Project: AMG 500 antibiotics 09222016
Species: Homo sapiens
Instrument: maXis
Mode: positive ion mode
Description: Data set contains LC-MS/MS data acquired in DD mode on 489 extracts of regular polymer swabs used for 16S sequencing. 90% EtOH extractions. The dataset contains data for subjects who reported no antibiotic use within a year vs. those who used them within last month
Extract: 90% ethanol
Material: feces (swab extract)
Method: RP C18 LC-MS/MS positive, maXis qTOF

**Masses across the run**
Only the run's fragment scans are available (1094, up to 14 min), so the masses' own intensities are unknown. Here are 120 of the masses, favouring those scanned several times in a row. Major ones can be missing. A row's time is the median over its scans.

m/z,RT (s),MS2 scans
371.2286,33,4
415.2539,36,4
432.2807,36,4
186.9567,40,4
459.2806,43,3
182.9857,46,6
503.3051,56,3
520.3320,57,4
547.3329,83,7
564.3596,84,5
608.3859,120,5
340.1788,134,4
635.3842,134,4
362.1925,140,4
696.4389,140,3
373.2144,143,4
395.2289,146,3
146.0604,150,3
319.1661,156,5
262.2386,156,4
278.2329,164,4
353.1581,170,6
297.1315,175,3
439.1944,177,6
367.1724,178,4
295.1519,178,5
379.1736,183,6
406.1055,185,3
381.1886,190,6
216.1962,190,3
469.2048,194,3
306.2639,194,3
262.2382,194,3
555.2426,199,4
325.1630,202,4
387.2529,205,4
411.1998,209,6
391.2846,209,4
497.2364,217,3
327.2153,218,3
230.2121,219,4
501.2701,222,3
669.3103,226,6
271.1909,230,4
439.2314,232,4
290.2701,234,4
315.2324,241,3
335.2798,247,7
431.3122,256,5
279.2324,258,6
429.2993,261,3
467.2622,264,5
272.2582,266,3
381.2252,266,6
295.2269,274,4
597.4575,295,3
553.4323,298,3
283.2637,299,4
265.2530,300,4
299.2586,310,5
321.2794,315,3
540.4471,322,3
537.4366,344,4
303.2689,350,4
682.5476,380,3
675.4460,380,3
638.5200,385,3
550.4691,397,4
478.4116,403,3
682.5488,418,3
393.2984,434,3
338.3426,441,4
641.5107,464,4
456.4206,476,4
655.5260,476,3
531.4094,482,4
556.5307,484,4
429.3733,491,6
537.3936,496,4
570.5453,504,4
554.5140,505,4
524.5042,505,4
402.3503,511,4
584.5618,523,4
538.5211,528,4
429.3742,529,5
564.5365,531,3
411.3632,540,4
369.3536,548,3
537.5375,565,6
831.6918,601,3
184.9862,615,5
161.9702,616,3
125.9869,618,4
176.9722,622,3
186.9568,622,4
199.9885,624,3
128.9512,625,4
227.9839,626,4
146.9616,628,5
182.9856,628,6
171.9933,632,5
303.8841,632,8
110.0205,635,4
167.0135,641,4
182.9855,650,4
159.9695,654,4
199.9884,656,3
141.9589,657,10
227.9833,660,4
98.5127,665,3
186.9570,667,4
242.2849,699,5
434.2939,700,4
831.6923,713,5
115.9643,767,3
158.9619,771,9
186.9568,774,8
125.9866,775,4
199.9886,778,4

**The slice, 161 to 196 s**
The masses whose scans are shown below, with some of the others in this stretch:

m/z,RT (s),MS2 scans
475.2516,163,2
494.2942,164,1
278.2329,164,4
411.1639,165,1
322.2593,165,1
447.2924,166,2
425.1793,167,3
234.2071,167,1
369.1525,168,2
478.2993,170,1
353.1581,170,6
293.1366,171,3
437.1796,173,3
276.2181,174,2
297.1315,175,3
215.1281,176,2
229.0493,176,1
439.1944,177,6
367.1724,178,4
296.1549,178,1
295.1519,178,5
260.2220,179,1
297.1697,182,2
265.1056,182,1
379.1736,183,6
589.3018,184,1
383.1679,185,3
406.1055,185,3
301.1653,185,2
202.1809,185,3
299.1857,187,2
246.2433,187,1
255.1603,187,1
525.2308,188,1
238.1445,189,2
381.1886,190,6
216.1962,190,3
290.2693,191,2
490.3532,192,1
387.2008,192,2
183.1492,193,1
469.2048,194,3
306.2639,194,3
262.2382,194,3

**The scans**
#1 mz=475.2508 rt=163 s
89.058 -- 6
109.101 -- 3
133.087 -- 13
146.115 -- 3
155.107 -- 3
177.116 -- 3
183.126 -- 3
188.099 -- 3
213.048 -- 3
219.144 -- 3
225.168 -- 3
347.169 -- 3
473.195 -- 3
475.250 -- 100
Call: Best ion formula, uncertain: C21H40NaO10+. Another ion of the same compound would help confirm this.

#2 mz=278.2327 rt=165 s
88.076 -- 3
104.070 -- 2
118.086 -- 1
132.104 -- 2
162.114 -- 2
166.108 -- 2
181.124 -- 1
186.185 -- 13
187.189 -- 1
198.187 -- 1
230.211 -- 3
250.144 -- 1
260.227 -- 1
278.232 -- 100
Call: Ion formula C14H32NO4+; adduct and structure open.
Chance of each structure for C14H31NO4 [M+H]+: 22% 3-[2,3-dihydroxypropyl(octyl)amino]propane-1,2-diol, CCCCCCCCN(CC(O)CO)CC(O)CO; 14% CCCCCCCC[N+]([O-])(CCO)CCOCCO (in silico); 64% other

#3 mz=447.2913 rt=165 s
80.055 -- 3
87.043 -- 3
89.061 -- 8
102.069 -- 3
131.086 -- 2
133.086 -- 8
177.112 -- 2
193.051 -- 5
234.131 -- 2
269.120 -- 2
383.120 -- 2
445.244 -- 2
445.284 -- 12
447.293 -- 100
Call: By mass alone: 131.086 C10H11+, 89.061 C4H9O2+.

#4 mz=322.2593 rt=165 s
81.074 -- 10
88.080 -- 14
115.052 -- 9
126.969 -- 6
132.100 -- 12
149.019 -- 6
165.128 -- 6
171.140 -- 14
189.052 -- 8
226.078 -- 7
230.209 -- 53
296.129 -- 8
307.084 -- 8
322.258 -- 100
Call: Unknown.

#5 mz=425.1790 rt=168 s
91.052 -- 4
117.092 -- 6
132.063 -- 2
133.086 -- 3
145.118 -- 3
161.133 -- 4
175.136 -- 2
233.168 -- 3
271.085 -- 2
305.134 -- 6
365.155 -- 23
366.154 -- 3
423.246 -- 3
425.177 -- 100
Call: By mass alone: 161.133 C12H17+, 117.092 C6H13O2+.

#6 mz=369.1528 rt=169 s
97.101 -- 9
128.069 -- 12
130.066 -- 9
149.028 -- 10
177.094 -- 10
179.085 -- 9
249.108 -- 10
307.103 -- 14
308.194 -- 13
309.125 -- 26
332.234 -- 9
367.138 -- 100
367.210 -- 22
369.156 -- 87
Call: Best ion formula, uncertain: C16H26NaO8+. A better scan would help confirm this.

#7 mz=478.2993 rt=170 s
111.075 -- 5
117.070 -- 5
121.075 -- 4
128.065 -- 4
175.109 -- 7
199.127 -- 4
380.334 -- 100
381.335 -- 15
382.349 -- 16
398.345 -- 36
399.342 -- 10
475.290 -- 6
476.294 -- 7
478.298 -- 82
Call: Precursor loses SO3 to 398.345. Assigned ions: 398.345 C27H44NO+, 382.349 C27H44N+, 380.334 C27H42N+. Best ion formula, uncertain: C27H44NO4S+.

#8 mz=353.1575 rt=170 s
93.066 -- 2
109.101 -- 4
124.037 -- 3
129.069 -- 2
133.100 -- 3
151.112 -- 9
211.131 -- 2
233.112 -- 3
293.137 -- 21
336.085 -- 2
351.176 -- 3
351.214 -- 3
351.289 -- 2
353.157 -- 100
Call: Precursor loses C2H4O2 to 293.137. Peaks explained: 211.131 C10H20NaO3+, 151.112 C10H15O+, 109.101 C8H13+. Best ion formula, uncertain: C16H26NaO7+.

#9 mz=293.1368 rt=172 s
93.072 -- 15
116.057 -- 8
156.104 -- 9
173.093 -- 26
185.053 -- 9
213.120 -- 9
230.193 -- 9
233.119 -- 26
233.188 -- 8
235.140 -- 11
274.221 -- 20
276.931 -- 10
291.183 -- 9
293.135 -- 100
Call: Best ion formula, uncertain: C14H22NaO5+. A better scan would help confirm this.

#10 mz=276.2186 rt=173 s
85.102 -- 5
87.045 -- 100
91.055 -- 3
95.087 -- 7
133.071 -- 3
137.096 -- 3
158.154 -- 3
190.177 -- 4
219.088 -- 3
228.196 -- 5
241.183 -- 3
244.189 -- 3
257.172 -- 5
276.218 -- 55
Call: Peaks explained: 228.196 C13H26NO2+, 87.045 C4H7O2+, 85.102 C6H13+. Best ion formula, uncertain: C14H30NO4+.

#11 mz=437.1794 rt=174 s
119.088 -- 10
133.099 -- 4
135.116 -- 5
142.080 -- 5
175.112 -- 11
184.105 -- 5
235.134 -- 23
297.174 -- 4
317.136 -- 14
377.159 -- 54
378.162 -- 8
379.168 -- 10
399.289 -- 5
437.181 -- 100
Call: Peaks explained: 317.136 C16H22NaO5+, 235.134 C14H19O3+, 175.112 C12H15O+. C20H30NaO9+; most likely C20H30O9 as [M+Na]+. No structure assigned. Likely class: Carboxylic acids and derivatives.
Chance of each structure for C20H30O9 [M+Na]+: 11% C=C(CCOC(C)=O)CC1CC(OC(C)=O)C(OC(C)=O)C(CCOC(C)=O)O1; 9% CC(=O)OC(C)CC(CC(CC1CC2CC(CC(=O)O2)O1)OC(C)=O)OC(C)=O (in silico); 5% CC(=O)OC(C)CC(CC(CC1CC(OC(C)=O)C=CO1)OC(C)=O)OC(C)=O (in silico); 4% C=CC(CC(COC(C)=O)OC(C)=O)OC(C=C)CC(COC(C)=O)OC(C)=O; 71% other

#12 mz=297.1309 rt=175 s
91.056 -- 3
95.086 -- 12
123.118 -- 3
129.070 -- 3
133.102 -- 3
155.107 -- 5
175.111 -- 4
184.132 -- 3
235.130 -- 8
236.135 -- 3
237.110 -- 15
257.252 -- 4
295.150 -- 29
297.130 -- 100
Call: Precursor loses C2H4O2 to 237.110. Assigned ions: 237.110 C11H18NaO4+, 235.130 C12H20NaO3+, 175.111 C12H15O+, 155.107 C9H15O2+, 129.070 C10H9+, 95.086 C7H11+. C13H22NaO6+; most likely C13H22O6 as [M+Na]+. No structure assigned.
Chance of each structure for C13H22O6 [M+Na]+: 24% 2,2-bis(acetyloxymethyl)pentyl acetate, CCCC(COC(C)=O)(COC(C)=O)COC(C)=O; 4% CCCCC(OC(C)=O)C(COC(C)=O)OC(C)=O (in silico); 4% 4,7-diacetyloxyheptyl acetate, CC(=O)OCCCC(CCCOC(C)=O)OC(C)=O; 3% (3,5-diacetyloxy-2,4-dimethylpentyl) acetate, CC(=O)OCC(C)C(OC(C)=O)C(C)COC(C)=O; 65% other

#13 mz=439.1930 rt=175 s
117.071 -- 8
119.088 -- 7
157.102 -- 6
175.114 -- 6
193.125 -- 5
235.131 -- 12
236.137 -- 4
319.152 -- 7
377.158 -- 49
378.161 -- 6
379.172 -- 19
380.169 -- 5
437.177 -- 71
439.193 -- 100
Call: Precursor loses C2H4O2 to 379.172. Best ion formula, uncertain: C20H32NaO9+. A better scan would help confirm this.

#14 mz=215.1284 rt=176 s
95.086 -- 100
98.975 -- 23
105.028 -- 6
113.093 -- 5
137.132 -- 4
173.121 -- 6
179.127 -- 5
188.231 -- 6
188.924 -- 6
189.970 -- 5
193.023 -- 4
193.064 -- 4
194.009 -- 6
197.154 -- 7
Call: Best ion formula, uncertain: C11H19O4+.

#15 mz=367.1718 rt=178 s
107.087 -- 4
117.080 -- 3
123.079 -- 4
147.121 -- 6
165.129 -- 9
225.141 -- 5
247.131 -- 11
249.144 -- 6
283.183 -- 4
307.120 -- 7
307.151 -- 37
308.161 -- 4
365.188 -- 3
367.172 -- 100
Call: Precursor loses C2H4O2 to 307.151. Best ion formula, uncertain: C17H28NaO7+. A better scan would help confirm this.

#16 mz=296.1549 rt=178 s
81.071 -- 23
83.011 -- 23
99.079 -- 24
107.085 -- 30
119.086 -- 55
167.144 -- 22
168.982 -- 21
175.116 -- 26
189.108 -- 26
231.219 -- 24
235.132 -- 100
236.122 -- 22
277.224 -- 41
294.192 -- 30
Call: By mass alone: 167.144 C11H19O+, 119.086 C9H11+.

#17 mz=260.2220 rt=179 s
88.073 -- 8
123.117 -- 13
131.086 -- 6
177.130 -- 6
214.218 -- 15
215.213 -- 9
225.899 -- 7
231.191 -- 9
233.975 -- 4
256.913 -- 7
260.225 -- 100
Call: Precursor loses CH2O2 to 214.218. Fragments: 214.218 C13H28NO+, 123.117 C9H15+. C14H30NO3+; most likely C14H29NO3 as [M+H]+. No structure assigned.

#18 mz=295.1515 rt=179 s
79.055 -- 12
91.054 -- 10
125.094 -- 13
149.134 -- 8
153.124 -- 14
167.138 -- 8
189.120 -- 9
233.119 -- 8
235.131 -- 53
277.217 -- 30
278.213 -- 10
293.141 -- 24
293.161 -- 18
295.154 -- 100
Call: Precursor loses C2H4O2 to 235.131. Fragment formulas: 235.131 C12H20NaO3+, 125.094 C6H14NaO+, 79.055 C6H7+. Best ion formula, uncertain: C14H24NaO5+.

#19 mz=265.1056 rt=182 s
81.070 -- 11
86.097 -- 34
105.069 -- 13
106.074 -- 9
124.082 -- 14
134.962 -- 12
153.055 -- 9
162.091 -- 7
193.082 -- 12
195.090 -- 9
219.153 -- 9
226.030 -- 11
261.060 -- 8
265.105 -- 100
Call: By mass alone: 86.097 C5H12N+, 81.070 C6H9+.

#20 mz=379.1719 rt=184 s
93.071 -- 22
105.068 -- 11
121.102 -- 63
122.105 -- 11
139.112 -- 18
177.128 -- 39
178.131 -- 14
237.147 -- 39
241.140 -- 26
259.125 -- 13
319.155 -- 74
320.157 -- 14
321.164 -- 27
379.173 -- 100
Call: Fragments: 319.155 C18H23O5+, 237.147 C12H22NaO3+, 121.102 C9H13+. C18H28NaO7+; most likely C18H28O7 as [M+Na]+. No structure assigned. Likely class: Carboxylic acids and derivatives.

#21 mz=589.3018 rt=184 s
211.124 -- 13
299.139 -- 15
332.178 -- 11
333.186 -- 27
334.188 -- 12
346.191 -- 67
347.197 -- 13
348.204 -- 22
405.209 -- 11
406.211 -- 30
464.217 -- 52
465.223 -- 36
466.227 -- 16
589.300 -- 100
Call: Fragment formulas: 464.217 C26H30N3O5+, 346.191 C22H24N3O+, 333.186 C23H25O2+. C33H41N4O6+; most likely C33H40N4O6 as [M+H]+. No structure assigned. Likely class: Tetrapyrroles and derivatives.
Chance of each structure for C33H40N4O6 [M+H]+: 10% CC=C1C(=CC2=NC(=Cc3[nH]c(CC4NC(=O)C(CC)=C4C)c(C)c3CCC(=O)O)C(CCC(=O)O)=C2C)NC(=O)C1C (in silico); 90% other

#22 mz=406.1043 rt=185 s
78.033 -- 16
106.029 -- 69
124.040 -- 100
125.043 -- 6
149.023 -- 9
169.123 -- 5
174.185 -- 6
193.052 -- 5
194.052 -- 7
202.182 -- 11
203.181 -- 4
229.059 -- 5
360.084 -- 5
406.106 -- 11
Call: By mass alone: 174.185 C10H24NO+, 124.040 C6H6NO2+.

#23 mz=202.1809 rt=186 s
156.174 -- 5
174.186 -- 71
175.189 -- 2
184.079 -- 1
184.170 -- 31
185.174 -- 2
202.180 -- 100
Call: Fragment formulas: 184.170 C11H22NO+, 174.186 C10H24NO+. Ion formula C11H24NO2+; adduct and structure open.

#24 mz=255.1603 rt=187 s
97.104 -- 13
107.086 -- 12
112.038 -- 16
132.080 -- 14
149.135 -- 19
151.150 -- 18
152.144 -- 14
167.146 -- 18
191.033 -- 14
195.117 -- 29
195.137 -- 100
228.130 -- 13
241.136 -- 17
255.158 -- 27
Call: Ion formula C14H23O4+; adduct and structure open. A better scan would help confirm this. Some main peaks are unassigned, so the spectrum may be mixed.

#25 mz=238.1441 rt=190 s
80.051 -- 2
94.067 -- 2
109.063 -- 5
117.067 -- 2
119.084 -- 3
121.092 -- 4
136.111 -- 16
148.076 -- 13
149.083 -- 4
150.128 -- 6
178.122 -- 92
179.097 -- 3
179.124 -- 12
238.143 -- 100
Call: Precursor loses C2H4O2 to 178.122. C13H20NO3+; most likely C13H19NO3 as [M+H]+. No structure assigned. A better scan would help confirm this.

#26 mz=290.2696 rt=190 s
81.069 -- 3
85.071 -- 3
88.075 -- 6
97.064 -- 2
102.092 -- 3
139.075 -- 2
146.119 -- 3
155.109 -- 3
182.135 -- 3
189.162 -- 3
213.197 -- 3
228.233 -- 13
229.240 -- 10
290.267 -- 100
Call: Formula candidates: C16H36NO3+, score 0.73. If right, neutral C16H35NO3, [M+H]+. Under C16H36NO3+: peaks explained: 228.233 C14H30NO+, 88.075 C4H10NO+.

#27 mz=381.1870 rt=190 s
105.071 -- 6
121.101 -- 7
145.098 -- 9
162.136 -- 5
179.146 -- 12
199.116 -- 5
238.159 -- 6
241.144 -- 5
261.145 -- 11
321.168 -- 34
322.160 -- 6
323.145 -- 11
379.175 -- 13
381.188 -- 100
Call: Precursor loses C2H4O2 to 321.168. Best ion formula, uncertain: C18H30NaO7+. A better scan would help confirm this.

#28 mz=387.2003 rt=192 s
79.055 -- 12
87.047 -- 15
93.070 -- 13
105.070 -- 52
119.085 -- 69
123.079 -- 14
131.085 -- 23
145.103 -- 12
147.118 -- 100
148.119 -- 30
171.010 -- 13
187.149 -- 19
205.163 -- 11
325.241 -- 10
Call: Peaks explained: 187.149 C14H19+, 147.118 C11H15+, 119.085 C9H11+, 105.070 C8H9+. Best ion formula, uncertain: C19H31O8+.
Chance of each structure for C19H30O8 [M+H]+: 38% Citroside A, CC(=O)C=C=C1C(C)(C)CC(O)CC1(C)OC1OC(CO)C(O)C(O)C1O; 62% other

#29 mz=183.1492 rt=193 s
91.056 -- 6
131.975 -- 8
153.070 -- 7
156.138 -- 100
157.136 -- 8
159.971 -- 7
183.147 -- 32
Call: Ion formula C10H19N2O+; adduct and structure open. A better scan would help confirm this.

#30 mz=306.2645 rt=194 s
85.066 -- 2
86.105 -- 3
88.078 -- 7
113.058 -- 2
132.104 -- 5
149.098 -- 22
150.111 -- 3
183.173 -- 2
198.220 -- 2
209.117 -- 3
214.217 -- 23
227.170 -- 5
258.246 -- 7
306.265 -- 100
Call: Best ion formula, uncertain: C16H36NO4+. A better scan would help confirm this.

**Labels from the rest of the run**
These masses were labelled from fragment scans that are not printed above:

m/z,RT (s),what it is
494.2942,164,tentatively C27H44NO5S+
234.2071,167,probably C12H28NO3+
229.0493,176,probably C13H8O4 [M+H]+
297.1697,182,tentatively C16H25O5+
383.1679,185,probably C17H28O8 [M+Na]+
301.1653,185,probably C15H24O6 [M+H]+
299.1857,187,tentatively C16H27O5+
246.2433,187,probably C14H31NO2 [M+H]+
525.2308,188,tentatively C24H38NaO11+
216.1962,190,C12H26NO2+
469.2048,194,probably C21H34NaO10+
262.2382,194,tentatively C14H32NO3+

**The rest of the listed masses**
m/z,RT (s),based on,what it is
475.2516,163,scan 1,tentatively C21H40NaO10+
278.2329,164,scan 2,C14H32NO4+
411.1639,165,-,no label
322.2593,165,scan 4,no label
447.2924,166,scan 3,no label
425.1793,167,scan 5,no label
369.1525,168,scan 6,tentatively C16H26NaO8+
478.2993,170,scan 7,tentatively C27H44NO4S+
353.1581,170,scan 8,tentatively C16H26NaO7+
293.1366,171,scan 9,tentatively C14H22NaO5+
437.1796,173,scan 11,probably C20H30O9 [M+Na]+
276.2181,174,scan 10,tentatively C14H30NO4+
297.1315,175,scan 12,probably C13H22O6 [M+Na]+
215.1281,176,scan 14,tentatively C11H19O4+
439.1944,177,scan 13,tentatively C20H32NaO9+
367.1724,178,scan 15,tentatively C17H28NaO7+
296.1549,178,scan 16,no label
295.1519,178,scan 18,tentatively C14H24NaO5+
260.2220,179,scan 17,probably C14H29NO3 [M+H]+
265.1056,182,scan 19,no label
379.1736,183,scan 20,probably C18H28O7 [M+Na]+
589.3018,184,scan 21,probably C33H40N4O6 [M+H]+
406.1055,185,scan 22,no label
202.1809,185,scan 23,C11H24NO2+
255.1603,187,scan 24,probably C14H23O4+ (the spectrum may be mixed)
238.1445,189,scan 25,probably C13H19NO3 [M+H]+
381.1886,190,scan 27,tentatively C18H30NaO7+
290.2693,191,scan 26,no label
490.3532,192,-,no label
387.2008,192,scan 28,tentatively C19H31O8+
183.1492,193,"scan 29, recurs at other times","probably C10H19N2O+ (perhaps background, or a peak's tail)"
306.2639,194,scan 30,tentatively C16H36NO4+